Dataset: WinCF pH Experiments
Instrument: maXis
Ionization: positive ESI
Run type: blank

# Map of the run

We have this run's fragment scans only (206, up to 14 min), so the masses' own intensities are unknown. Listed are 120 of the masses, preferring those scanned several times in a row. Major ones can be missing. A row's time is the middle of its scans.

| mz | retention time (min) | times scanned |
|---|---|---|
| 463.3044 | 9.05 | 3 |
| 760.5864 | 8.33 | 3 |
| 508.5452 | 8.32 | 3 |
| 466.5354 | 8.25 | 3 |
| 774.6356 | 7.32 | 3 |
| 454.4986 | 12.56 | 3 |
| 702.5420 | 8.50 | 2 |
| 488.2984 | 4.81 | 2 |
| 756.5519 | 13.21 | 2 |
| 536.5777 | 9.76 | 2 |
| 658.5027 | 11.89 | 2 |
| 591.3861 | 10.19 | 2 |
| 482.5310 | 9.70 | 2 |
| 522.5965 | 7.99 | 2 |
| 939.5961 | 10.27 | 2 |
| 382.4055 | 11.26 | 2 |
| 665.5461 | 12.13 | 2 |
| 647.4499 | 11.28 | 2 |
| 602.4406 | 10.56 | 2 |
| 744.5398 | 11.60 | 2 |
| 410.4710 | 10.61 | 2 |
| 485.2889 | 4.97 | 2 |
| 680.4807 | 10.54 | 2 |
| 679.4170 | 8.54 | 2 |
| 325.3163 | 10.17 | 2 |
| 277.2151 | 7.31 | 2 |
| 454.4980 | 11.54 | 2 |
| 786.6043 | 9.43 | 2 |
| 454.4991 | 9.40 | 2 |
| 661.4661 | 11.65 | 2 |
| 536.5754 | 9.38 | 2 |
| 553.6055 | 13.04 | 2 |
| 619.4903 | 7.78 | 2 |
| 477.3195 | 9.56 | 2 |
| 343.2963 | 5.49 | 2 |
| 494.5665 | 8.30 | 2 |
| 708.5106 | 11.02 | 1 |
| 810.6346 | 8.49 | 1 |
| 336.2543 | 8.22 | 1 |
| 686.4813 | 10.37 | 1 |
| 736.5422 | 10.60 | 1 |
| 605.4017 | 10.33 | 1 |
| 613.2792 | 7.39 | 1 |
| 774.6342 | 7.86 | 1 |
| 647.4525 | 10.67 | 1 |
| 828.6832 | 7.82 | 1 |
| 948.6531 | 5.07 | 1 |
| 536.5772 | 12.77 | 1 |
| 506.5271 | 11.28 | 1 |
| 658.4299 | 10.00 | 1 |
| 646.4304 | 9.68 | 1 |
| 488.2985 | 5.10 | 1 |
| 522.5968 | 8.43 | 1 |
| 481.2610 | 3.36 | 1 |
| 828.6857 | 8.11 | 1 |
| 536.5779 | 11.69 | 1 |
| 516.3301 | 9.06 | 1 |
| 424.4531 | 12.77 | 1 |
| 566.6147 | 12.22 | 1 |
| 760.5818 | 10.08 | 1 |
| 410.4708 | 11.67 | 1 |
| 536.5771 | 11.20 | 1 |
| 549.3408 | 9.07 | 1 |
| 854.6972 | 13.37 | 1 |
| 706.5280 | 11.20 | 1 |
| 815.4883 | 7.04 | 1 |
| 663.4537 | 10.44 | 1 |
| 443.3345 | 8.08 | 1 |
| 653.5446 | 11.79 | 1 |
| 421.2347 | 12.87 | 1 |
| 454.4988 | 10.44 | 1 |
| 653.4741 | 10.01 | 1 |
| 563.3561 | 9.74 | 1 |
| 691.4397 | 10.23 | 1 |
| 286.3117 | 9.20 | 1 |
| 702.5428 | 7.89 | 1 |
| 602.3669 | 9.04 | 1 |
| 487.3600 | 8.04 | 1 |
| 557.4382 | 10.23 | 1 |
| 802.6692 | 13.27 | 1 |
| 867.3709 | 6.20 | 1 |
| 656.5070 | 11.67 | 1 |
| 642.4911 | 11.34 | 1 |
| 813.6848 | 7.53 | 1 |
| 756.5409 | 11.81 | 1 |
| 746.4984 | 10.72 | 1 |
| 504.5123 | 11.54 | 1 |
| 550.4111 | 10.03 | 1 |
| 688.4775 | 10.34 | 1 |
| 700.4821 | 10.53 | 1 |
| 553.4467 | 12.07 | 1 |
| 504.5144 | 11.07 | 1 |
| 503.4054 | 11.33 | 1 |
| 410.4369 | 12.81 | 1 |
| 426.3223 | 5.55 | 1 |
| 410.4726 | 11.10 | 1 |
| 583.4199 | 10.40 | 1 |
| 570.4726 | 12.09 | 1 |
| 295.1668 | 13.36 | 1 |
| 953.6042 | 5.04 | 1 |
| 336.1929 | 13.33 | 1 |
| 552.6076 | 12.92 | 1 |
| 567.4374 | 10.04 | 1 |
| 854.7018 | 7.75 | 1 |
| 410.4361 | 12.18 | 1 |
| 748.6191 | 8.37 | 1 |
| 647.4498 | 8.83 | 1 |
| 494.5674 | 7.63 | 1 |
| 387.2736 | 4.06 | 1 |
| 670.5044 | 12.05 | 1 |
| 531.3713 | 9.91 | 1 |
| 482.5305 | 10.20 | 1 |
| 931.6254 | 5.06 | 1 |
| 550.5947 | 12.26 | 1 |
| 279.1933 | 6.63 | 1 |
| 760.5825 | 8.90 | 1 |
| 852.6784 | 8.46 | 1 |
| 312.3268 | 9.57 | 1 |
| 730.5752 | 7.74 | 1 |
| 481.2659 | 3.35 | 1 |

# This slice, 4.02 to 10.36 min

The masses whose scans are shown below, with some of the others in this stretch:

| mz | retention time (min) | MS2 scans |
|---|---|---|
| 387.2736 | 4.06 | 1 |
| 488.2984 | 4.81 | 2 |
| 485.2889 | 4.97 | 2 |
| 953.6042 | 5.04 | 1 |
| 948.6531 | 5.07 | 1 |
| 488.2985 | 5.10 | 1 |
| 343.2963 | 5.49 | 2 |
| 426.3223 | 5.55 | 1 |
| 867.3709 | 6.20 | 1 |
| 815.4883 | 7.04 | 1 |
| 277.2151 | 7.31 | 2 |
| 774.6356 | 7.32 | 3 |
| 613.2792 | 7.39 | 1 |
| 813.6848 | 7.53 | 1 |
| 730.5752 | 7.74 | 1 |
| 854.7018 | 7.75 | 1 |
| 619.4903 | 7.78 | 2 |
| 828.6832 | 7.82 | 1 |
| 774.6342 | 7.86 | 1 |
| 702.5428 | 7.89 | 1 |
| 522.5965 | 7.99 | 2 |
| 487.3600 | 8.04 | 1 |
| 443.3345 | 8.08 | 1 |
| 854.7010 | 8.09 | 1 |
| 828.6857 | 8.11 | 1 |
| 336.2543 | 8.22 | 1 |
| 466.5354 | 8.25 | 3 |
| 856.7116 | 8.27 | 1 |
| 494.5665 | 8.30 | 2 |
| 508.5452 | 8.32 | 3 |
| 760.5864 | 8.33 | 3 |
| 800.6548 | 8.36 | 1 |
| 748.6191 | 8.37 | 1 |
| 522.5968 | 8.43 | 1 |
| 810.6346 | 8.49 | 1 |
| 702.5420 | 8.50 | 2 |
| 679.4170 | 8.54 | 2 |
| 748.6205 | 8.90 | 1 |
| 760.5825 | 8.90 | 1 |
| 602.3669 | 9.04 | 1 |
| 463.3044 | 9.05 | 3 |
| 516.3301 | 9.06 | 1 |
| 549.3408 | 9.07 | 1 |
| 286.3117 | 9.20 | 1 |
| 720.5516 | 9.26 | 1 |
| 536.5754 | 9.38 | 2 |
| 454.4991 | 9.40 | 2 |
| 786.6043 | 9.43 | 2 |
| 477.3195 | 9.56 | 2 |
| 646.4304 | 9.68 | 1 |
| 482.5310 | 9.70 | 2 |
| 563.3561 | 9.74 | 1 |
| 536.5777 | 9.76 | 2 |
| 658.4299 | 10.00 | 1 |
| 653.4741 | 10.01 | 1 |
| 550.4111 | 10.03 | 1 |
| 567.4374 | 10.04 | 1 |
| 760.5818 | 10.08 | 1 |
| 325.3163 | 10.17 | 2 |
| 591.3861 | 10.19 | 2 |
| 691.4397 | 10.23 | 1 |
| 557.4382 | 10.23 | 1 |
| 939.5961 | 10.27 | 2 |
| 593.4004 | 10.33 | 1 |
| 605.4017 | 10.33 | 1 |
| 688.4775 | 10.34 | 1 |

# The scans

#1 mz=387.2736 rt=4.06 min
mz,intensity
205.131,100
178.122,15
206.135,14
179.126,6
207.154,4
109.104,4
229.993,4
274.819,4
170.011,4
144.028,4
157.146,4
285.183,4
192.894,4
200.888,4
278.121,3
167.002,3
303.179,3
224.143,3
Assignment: The ion is C20H36N4NaO2+. (p = 0.98).
Peak formulas, by exact mass: 178.122: C11H16NO+ | 205.131: C10H18N2NaO+

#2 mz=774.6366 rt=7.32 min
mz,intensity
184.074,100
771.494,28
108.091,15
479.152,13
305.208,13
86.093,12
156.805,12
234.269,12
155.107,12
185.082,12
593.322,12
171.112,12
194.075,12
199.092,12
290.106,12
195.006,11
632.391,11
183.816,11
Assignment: ether phosphatidylcholine; PC O-36:1; C44H88NO7P; [M+H]+. Only the total of carbons and double bonds is known.
Peak formulas, by exact mass: 155.107: C9H15O2+ | 184.074: C5H15NO4P+

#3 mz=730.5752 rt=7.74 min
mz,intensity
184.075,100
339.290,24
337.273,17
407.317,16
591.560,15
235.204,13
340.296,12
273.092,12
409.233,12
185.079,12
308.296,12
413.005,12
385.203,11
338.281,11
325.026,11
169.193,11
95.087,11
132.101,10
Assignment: Ion formula probably C41H81NO7P+. (p = 0.57).
Peak formulas, by exact mass: 132.101: C6H14NO2+ | 235.204: C16H27O+ | 308.296: C20H38NO+ | 337.273: C21H37O3+ | 338.281: C17H41NO3P+ | 339.290: C21H39O3+ | 407.317: C25H43O4+ | 409.233: C19H38O7P+

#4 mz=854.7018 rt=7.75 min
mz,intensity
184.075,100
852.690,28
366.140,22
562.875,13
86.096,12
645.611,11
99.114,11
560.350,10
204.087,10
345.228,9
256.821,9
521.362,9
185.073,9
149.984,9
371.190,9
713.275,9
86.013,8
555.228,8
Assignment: [M+H]+ of PC O-42:3, C50H96NO7P (rule-based lipid annotation). Only the total of carbons and double bonds is known.
Peak formulas, by exact mass: 86.096: C5H12N+ | 184.075: C12H10NO+ | 521.362: C27H54O7P+

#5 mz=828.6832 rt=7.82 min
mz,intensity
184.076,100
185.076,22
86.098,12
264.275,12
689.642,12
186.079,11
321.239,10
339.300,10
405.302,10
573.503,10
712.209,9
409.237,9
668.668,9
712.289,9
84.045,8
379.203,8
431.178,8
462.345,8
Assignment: Probably PC O-40:2, C48H94NO7P, as [M+H]+. (p = 0.74).
Peak formulas, by exact mass: 84.045: C4H6NO+ | 184.076: C12H10NO+ | 573.503: C34H70O4P+ | 668.668: C46H86NO+ | 689.642: C45H85O4+

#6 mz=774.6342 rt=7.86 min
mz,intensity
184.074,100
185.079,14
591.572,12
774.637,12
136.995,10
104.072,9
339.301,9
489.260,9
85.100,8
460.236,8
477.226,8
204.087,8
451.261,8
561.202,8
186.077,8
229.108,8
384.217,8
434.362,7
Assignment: Lipid: PC O-36:1 (C44H88NO7P, [M+H]+). Sum composition; the individual chains are not resolved.
Peak formulas, by exact mass: 591.572: C39H75O3+

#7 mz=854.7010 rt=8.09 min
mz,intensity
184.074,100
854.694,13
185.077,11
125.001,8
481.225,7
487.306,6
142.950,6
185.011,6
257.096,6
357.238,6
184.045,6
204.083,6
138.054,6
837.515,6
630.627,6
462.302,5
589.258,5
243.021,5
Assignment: ether phosphatidylcholine; PC O-42:3; C50H96NO7P; [M+H]+.
Peak formulas, by exact mass: 184.074: C5H15NO4P+ | 357.238: C16H38O6P+ | 854.694: precursor

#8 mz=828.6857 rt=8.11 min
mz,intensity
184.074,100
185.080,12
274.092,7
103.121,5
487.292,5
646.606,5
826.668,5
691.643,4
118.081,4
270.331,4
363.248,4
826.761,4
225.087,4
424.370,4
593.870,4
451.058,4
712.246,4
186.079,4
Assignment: Lipid: PC O-40:2 (C48H94NO7P, [M+H]+).
Peak formulas, by exact mass: 184.074: C5H15NO4P+ | 225.087: C8H18O5P+

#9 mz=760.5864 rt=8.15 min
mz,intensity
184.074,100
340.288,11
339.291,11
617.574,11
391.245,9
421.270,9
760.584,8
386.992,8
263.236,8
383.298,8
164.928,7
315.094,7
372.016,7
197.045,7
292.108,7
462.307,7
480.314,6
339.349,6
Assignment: Lipid: PC 34:1 (C42H82NO8P, [M+H]+). Only the total of carbons and double bonds is known.
Peak formulas, by exact mass: 184.074: C5H15NO4P+ | 197.045: C9H9O5+ | 263.236: C18H31O+ | 292.108: C15H19NO3P+ | 339.291: C21H39O3+ | 391.245: C23H35O5+ | 421.270: C21H42O6P+ | 760.584: precursor

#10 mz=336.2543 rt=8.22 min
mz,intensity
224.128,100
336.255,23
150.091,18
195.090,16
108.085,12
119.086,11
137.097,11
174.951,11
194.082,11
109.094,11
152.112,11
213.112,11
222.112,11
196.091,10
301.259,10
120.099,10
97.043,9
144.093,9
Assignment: The ion is C20H34NO3+. (p = 0.99).
Peak formulas, by exact mass: 119.086: C9H11+ | 137.097: C9H13O+ | 150.091: C9H12NO+ | 195.090: C10H13NO3+• | 222.112: C12H16NO3+ | 224.128: C12H18NO3+ | 336.255: precursor

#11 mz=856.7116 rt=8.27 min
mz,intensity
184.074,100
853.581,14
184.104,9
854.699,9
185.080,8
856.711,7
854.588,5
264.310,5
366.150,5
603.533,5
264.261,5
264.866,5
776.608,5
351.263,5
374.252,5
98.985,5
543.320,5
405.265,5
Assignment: Level 3: PC O-42:2 | C50H98NO7P | [M+H]+.
Peak formulas, by exact mass: 98.985: H4O4P+ | 184.074: C5H15NO4P+ | 185.080: C9H13O4+ | 351.263: C18H40O4P+ | 603.533: C39H71O4+ | 856.711: precursor

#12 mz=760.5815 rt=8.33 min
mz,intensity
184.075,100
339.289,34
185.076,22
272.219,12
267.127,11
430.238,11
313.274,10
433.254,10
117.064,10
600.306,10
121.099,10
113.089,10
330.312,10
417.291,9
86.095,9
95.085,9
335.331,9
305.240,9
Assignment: Probably PC 34:1, C42H82NO8P, as [M+H]+. (p = 0.74).
Peak formulas, by exact mass: 95.085: C7H11+ | 184.075: C12H10NO+ | 267.127: C17H17NO2+• | 313.274: C19H37O3+ | 335.331: C23H43O+ | 339.289: C21H39O3+

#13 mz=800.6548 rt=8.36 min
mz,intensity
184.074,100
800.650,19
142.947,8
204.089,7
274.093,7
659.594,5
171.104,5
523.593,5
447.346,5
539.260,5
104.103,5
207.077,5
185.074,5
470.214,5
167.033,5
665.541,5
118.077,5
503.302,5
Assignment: [M+H]+ of PC O-38:2, C46H90NO7P (rule-based lipid annotation).
Peak formulas, by exact mass: 167.033: C8H7O4+ | 184.074: C5H15NO4P+ | 207.077: C8H16O4P+ | 659.594: C43H79O4+ | 800.650: precursor

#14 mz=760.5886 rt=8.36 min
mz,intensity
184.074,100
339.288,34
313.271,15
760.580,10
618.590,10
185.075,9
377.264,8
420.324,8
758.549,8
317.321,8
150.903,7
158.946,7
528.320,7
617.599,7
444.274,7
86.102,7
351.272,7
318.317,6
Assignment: PC 34:1, C42H82NO8P, [M+H]+; phosphatidylcholine by its class-specific fragments. Sum composition; the individual chains are not resolved.
Peak formulas, by exact mass: 184.074: C5H15NO4P+ | 317.321: C23H41+ | 339.288: C21H39O3+ | 420.324: C22H47NO4P+ | 444.274: C19H43NO8P+ | 760.580: precursor

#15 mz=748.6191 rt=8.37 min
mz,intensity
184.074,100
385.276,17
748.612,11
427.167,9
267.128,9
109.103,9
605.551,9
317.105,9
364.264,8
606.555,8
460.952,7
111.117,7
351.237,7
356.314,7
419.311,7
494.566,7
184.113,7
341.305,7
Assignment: Level 3: PC O-34:0 | C42H86NO7P | [M+H]+.
Peak formulas, by exact mass: 111.117: C8H15+ | 184.074: C5H15NO4P+ | 184.113: C13H14N+ | 341.305: C21H41O3+ | 356.314: C21H42NO3+ | 494.566: C34H72N+ | 605.551: C39H73O4+ | 606.555: C35H77NO4P+ | 748.612: precursor

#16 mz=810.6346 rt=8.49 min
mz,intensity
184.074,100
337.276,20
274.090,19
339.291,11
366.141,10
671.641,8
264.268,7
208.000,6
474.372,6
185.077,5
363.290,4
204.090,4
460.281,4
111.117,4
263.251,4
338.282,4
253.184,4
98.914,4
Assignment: Ion formula probably C47H89NO7P+. (p = 0.57).
Peak formulas, by exact mass: 184.074: C5H15NO4P+ | 208.000: C5H7NO6P+ | 264.268: C18H34N+ | 339.291: C21H39O3+ | 363.290: C23H39O3+ | 474.372: C26H53NO4P+

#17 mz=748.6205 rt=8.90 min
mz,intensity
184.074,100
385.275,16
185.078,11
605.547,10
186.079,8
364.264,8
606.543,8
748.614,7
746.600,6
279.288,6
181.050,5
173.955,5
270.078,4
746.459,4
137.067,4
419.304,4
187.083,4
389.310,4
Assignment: Probably PC O-34:0, C42H86NO7P, as [M+H]+. (p = 0.74).
Peak formulas, by exact mass: 181.050: C9H9O4+ | 184.074: C5H15NO4P+ | 385.275: C25H37O3+ | 605.547: C39H73O4+ | 748.614: precursor

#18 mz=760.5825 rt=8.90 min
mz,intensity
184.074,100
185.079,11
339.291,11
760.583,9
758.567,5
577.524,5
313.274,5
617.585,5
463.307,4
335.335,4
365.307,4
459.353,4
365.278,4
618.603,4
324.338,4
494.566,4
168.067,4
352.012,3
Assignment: PC 34:1, C42H82NO8P, [M+H]+; phosphatidylcholine by its class-specific fragments. Sum composition; the individual chains are not resolved.
Peak formulas, by exact mass: 313.274: C19H37O3+ | 339.291: C21H39O3+ | 365.307: C23H41O3+ | 617.585: C41H77O3+ | 760.583: precursor

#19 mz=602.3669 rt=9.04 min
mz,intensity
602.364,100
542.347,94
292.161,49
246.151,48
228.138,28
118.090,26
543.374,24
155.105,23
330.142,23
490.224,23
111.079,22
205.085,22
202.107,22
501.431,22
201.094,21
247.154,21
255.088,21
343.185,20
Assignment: Precursor loses C2H4O2 to 542.347.

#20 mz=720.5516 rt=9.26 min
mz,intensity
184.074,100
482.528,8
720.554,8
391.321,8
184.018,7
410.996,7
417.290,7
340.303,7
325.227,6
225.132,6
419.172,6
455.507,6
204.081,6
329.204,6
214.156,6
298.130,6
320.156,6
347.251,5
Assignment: PC 31:0, C39H78NO8P, [M+H]+; phosphatidylcholine by its class-specific fragments.
Peak formulas, by exact mass: 184.074: C5H15NO4P+ | 204.081: C15H10N+ | 391.321: C25H43O3+ | 482.528: C32H68NO+ | 720.554: precursor

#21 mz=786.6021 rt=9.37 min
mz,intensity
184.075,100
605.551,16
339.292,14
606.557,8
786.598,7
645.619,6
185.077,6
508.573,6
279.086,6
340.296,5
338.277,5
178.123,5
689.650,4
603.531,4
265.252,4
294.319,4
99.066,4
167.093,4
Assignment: Lipid: PC 36:2 (C44H84NO8P, [M+H]+).
Peak formulas, by exact mass: 178.123: C11H16NO+ | 184.075: C12H10NO+ | 339.292: C24H37N+• | 603.531: C39H71O4+ | 605.551: C39H73O4+ | 645.619: C43H81O3+ | 786.598: precursor

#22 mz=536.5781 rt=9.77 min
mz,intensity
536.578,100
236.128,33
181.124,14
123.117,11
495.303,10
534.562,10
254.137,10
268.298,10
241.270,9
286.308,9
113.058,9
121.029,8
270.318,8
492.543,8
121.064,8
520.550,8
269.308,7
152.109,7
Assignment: Ion formula probably C36H74NO+. This scan alone may not settle the call.

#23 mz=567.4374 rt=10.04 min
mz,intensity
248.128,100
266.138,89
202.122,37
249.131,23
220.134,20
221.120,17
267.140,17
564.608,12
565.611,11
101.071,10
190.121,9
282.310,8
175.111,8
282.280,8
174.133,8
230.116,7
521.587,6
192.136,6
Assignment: Tentative formulas, best first: C32H59N2O6+ 0.66. If C32H59N2O6+: assigned ions: 282.280 C18H36NO+, 266.138 C14H20NO4+, 248.128 C14H18NO3+, 230.116 C14H16NO2+, 220.134 C13H18NO2+, 202.122 C13H16NO+, 190.121 C12H16NO+, 175.111 C12H15O+, 101.071 C4H9N2O+.

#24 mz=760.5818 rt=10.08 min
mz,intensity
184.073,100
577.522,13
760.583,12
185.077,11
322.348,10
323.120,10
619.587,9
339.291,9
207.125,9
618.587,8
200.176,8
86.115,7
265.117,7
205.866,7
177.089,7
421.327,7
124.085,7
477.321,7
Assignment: Level 3: PC 34:1 | C42H82NO8P | [M+H]+.
Peak formulas, by exact mass: 184.073: C5H15NO4P+ | 322.348: C22H44N+ | 760.583: precursor

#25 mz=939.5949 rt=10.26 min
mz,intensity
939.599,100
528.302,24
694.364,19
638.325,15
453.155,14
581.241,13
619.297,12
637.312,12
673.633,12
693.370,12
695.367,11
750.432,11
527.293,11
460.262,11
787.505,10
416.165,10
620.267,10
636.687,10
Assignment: Ion formula probably C56H84NaO10+. The call may need more than this one scan.

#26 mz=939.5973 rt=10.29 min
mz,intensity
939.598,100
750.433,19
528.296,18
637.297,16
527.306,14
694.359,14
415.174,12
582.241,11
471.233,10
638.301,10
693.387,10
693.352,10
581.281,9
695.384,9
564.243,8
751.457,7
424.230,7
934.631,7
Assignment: Ion formula probably C56H84NaO10+. The call may need more than this one scan. (p = 0.53).
Chance of each structure for C56H84O10 [M+Na]+: CC(C)(C)c1cc(CCC(=O)OCC(CO)(COC(=O)CCc2cc(C(C)(C)C)c(O)c(C(C)(C)C)c2)COC(=O)CCc2cc(C(C)(C)C)c(O)c(C(C)(C)C)c2)cc(C(C)(C)C)c1O: 0.20 | COCC(COC(=O)CCc1cc(C(C)C)c(O)c(C(C)(C)C)c1)(COC(=O)CCc1cc(C(C)(C)C)c(O)c(C(C)(C)C)c1)COC(=O)CCc1cc(C(C)(C)C)c(O)c(C(C)(C)C)c1: 0.03 | something else: 0.77
Peak formulas, by exact mass: 582.241: C30H39NaO10+• | 638.301: C34H47NaO10+• | 751.457: C46H64NaO7+ | 939.598: precursor

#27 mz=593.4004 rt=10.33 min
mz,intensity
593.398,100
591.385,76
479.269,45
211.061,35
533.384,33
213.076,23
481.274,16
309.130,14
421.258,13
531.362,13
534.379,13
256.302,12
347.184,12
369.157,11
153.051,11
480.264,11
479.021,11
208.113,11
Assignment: Unassigned.

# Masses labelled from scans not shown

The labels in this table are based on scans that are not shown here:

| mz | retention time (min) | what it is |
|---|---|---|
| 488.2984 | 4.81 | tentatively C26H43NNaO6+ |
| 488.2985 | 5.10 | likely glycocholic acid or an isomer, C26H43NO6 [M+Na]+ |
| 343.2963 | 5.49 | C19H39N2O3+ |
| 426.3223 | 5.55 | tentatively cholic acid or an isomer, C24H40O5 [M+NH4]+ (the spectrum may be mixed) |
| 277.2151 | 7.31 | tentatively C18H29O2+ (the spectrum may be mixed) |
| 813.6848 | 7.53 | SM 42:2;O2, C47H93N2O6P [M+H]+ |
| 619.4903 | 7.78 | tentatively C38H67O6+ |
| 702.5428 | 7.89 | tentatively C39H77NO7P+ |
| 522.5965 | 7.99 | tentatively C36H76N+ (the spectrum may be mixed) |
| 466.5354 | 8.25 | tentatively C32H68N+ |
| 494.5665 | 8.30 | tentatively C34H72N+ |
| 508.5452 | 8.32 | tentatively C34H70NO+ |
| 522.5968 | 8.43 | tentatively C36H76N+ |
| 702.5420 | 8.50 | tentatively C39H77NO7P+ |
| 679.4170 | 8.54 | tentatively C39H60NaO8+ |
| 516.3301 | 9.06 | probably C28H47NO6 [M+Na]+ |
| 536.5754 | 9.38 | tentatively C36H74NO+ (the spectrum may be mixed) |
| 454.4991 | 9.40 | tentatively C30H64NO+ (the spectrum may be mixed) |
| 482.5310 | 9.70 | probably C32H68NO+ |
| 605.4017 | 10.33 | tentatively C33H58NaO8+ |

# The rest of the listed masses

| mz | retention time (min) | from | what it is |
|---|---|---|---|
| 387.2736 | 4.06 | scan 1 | C20H36N4NaO2+ |
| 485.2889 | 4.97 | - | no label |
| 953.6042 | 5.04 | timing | probably [2M+Na]+ of the molecule that gives 488.2985 (likely glycocholic acid or an isomer) |
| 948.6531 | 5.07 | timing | probably [2M+NH4]+ of the molecule that gives 488.2985 (likely glycocholic acid or an isomer) |
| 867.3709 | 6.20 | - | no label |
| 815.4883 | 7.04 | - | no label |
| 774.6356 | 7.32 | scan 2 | PC O-36:1, C44H88NO7P [M+H]+ |
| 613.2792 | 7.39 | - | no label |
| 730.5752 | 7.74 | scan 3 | tentatively C41H81NO7P+ |
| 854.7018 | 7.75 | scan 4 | PC O-42:3, C50H96NO7P [M+H]+ |
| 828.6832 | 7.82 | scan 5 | likely PC O-40:2, C48H94NO7P [M+H]+ |
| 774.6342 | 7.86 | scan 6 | PC O-36:1, C44H88NO7P [M+H]+ |
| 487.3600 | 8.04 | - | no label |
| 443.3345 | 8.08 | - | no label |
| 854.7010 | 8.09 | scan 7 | PC O-42:3, C50H96NO7P [M+H]+ |
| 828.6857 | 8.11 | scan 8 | PC O-40:2, C48H94NO7P [M+H]+ |
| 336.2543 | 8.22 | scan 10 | C20H34NO3+ |
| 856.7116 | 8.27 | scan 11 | PC O-42:2, C50H98NO7P [M+H]+ |
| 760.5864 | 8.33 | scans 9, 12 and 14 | PC 34:1, C42H82NO8P [M+H]+ |
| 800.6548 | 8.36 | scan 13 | PC O-38:2, C46H90NO7P [M+H]+ |
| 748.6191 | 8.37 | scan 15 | PC O-34:0, C42H86NO7P [M+H]+ |
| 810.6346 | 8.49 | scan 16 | tentatively C47H89NO7P+ |
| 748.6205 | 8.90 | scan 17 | likely PC O-34:0, C42H86NO7P [M+H]+ |
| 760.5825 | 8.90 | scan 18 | PC 34:1, C42H82NO8P [M+H]+ |
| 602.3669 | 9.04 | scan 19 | no label |
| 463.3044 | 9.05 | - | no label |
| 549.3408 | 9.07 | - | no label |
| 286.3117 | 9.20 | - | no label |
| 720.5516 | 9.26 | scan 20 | PC 31:0, C39H78NO8P [M+H]+ |
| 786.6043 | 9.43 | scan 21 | PC 36:2, C44H84NO8P [M+H]+ |
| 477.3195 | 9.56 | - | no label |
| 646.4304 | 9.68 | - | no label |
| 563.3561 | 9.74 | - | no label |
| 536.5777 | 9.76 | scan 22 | tentatively C36H74NO+ |
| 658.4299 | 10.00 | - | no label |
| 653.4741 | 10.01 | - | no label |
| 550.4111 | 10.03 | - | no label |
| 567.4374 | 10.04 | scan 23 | no label |
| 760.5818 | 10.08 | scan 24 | PC 34:1, C42H82NO8P [M+H]+ |
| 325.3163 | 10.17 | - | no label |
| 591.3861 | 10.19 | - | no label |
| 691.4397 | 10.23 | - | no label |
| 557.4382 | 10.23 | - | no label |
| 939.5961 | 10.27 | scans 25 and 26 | tentatively C56H84NaO10+ |
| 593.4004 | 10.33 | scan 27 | no label |
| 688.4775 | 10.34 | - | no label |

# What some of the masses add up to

- At 5.10 min, 3 masses probably come from one molecule, likely glycocholic acid or an isomer (C26H43NO6): 488.2985 [M+Na]+, 953.6042 [2M+Na]+ and 948.6531 [2M+NH4]+.